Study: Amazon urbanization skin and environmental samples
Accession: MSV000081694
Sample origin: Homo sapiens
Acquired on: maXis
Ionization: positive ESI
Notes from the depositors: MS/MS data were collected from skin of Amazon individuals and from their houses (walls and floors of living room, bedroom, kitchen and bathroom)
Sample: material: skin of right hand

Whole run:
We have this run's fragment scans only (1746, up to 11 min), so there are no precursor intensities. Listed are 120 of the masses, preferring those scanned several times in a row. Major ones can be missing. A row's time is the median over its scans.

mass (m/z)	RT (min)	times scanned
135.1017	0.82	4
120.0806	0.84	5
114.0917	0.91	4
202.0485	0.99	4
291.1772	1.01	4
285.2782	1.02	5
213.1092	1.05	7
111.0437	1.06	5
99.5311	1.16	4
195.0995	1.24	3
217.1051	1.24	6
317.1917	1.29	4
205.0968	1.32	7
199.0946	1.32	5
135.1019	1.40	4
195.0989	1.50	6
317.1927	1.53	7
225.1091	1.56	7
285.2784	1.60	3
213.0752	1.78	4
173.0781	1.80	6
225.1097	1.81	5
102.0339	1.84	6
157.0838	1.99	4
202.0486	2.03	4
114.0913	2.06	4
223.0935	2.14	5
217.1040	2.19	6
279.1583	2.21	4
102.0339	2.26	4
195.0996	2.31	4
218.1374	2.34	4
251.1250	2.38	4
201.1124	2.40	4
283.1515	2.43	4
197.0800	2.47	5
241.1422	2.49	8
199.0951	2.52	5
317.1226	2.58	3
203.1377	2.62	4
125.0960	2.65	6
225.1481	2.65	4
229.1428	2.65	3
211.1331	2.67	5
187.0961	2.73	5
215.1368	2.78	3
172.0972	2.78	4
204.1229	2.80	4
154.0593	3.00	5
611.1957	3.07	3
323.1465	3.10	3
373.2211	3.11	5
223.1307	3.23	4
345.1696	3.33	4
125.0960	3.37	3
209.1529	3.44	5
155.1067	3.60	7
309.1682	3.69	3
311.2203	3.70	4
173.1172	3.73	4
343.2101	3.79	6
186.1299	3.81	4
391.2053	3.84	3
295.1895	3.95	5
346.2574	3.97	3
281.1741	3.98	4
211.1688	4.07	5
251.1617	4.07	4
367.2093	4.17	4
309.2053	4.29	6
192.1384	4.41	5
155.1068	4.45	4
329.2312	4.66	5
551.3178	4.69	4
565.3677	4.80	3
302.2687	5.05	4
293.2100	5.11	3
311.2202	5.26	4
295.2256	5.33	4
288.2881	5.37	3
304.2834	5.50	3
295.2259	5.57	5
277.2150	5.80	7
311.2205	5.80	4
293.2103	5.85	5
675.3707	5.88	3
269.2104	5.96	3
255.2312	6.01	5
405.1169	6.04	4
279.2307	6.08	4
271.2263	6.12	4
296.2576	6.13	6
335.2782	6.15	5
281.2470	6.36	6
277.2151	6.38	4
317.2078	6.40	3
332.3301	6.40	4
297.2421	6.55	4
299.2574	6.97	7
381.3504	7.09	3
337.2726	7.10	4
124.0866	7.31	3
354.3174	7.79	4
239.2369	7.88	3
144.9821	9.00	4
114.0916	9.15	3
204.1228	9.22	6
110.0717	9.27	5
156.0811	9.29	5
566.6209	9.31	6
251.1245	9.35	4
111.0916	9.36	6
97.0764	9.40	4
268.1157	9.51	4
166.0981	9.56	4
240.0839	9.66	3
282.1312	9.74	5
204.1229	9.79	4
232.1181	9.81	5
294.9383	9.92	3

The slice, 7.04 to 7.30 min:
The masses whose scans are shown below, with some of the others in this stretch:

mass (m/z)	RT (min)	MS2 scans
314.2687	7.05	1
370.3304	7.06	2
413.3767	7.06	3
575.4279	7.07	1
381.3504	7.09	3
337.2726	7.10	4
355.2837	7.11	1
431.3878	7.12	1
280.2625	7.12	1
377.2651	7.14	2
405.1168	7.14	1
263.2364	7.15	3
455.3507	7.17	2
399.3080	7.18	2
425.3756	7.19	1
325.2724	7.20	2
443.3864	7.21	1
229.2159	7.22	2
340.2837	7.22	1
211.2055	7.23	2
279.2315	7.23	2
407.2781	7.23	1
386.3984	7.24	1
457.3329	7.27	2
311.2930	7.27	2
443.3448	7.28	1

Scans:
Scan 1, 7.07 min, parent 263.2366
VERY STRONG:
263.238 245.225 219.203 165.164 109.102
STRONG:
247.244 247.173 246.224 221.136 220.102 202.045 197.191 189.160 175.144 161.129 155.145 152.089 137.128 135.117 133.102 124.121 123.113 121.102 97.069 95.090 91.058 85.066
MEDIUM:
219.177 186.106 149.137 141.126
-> The ion is C18H31O+. Some main peaks are unassigned, so the spectrum may be mixed.

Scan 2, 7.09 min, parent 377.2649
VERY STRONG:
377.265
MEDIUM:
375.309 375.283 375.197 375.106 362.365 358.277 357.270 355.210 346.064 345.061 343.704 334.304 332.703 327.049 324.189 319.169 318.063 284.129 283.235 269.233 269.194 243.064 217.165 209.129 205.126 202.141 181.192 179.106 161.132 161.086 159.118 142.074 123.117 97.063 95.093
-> The ion is C21H38NaO4+. This ion alone may not settle the call.

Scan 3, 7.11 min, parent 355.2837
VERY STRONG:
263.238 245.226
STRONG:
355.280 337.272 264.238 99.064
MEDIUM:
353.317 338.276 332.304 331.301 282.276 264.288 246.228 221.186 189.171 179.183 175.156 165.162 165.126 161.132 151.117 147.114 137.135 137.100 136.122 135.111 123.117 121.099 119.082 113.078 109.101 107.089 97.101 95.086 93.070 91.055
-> Likely the lipid MG 18:2 (C21H38O4, [M+H]+). Estimated probability 0.90.
Fragment ions: 337.272 C21H37O3+ (H2O lost) | 263.238 C18H31O+ (C3H8O3 lost) | 245.226 C18H29+ | 161.132 C12H17+ | 123.117 C9H15+ | 109.101 C8H13+ | 97.101 C7H13+ | 95.086 C7H11+ | 93.070 C7H9+ | 91.055 C7H7+

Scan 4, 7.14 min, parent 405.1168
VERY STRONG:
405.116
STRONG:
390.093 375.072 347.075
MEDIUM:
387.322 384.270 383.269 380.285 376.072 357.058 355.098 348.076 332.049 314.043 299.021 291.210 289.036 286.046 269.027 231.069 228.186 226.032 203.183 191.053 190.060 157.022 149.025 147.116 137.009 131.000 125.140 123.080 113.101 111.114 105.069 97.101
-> Ion formula probably C20H21O9+.

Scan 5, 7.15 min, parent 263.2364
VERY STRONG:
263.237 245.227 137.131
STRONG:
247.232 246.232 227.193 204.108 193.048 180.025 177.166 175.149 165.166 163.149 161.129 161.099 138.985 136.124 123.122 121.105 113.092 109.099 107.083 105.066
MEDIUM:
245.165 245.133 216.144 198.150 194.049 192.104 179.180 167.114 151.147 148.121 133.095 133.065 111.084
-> Ion formula probably C18H31O+. Some main peaks are unassigned, so the spectrum may be mixed.

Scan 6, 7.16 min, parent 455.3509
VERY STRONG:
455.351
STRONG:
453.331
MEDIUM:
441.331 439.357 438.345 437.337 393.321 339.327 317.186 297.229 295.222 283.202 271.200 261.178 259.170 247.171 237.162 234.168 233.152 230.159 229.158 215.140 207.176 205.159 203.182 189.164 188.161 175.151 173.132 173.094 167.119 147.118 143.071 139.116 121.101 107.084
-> Ion formula probably C30H47O3+.

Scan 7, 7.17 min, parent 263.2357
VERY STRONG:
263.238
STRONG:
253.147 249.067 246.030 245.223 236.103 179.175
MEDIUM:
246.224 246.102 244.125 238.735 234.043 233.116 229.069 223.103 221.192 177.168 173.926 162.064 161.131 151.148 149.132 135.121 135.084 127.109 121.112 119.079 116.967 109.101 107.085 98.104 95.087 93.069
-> Ion formula probably C18H31O+. This scan alone may not settle the call. Some main peaks are unassigned, so the spectrum may be mixed.

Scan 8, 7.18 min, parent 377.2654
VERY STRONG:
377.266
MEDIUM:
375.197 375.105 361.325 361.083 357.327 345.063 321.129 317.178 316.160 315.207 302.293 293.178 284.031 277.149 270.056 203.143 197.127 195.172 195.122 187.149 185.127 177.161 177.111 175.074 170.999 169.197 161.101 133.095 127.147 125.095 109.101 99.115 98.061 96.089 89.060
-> Elutes with scan 3, and together they fit one molecule, C21H38O4, as [M+H]+ there and [M+Na]+ here. That would make the ion C21H38NaO4+.

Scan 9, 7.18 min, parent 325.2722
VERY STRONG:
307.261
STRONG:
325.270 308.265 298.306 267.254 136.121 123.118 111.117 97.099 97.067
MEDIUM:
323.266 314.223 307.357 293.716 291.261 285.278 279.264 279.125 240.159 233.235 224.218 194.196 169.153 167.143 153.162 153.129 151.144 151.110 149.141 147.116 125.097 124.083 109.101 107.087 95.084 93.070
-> Ion formula probably C20H37O3+. This scan alone may not settle the call. Some main peaks are unassigned, so the spectrum may be mixed.

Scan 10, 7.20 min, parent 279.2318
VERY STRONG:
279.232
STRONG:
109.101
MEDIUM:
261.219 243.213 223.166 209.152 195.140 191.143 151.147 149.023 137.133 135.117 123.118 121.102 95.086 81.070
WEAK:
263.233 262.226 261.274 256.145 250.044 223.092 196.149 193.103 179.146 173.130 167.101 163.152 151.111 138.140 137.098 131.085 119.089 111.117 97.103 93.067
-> The ion is C18H31O2+.

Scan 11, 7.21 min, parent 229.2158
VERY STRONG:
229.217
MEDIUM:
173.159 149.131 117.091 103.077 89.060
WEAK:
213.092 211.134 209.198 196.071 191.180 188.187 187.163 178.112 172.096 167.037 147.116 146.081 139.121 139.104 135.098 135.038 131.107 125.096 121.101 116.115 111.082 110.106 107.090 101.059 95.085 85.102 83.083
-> The ion is C14H29O2+.

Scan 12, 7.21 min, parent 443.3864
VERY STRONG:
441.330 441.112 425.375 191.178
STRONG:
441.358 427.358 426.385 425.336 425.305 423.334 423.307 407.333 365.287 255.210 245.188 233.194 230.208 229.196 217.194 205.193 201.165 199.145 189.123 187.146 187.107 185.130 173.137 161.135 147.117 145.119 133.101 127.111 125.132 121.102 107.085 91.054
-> Ion formula probably C30H51O2+.

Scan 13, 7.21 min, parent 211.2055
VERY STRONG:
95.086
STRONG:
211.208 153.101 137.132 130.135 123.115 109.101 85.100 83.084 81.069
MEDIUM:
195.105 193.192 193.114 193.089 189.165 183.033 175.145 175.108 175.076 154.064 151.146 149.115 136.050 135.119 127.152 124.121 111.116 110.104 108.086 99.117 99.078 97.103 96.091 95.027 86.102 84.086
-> The ion is C14H27O+.

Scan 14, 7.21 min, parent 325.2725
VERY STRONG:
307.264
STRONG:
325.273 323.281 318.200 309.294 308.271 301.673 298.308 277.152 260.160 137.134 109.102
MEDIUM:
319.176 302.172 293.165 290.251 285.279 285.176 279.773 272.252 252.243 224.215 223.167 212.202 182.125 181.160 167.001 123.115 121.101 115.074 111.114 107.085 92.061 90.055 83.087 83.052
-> Ion formula probably C20H37O3+. Some main peaks are unassigned, so the spectrum may be mixed.

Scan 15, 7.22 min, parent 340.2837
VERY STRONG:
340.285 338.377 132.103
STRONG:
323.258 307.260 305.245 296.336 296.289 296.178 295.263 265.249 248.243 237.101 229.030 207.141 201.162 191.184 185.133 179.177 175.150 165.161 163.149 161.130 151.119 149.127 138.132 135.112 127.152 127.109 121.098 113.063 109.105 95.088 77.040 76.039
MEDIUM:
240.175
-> Ion formula probably C20H38NO3+. Some main peaks are unassigned, so the spectrum may be mixed.

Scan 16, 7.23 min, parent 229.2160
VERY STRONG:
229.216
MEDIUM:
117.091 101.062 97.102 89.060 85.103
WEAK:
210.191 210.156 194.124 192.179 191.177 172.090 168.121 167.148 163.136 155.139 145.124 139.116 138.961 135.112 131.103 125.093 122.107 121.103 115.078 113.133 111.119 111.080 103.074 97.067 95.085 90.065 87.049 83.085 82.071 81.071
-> The ion is C14H29O2+.

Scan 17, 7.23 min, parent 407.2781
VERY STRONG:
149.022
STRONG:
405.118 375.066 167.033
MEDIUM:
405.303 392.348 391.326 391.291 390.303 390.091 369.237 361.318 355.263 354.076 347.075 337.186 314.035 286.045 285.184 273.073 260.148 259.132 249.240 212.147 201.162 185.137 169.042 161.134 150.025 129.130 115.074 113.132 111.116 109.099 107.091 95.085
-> Ion formula probably C24H39O5+. Some main peaks are unassigned, so the spectrum may be mixed.

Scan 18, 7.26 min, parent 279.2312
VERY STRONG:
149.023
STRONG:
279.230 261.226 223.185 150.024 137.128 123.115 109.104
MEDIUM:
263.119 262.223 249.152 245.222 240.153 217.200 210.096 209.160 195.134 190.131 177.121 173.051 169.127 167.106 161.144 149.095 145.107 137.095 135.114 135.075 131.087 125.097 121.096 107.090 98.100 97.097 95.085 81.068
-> The ion is C18H31O2+. This scan alone may not settle the call. Some main peaks are unassigned, so the spectrum may be mixed.

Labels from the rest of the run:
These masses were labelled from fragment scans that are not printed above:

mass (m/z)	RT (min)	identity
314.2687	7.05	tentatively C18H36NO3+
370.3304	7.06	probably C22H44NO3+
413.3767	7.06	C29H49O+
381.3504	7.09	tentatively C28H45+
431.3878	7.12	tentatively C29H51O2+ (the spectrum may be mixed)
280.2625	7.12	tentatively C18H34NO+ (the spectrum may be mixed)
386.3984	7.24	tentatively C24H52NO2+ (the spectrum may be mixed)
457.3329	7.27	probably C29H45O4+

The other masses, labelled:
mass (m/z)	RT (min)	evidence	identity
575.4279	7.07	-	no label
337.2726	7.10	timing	probably [M+H-H2O]+ of the molecule that gives 355.2837 (likely MG 18:2)
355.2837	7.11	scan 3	likely MG 18:2, C21H38O4 [M+H]+
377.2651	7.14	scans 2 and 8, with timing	probably [M+Na]+ of the molecule that gives 355.2837 (likely MG 18:2)
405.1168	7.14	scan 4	tentatively C20H21O9+
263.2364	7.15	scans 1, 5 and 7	probably C18H31O+ (the spectrum may be mixed)
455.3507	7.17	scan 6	tentatively C30H47O3+
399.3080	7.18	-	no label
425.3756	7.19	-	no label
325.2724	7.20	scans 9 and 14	tentatively C20H37O3+ (the spectrum may be mixed)
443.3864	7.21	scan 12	tentatively C30H51O2+
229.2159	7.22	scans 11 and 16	probably C14H29O2+
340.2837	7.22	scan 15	tentatively C20H38NO3+ (the spectrum may be mixed)
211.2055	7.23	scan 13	probably C14H27O+
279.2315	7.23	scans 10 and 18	probably C18H31O2+
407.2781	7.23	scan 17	tentatively C24H39O5+ (the spectrum may be mixed)
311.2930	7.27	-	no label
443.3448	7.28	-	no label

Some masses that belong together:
- At 7.11 min, 3 masses probably come from one molecule, likely MG 18:2 (C21H38O4): 355.2837 [M+H]+, 377.2651 [M+Na]+ and 337.2726 [M+H-H2O]+.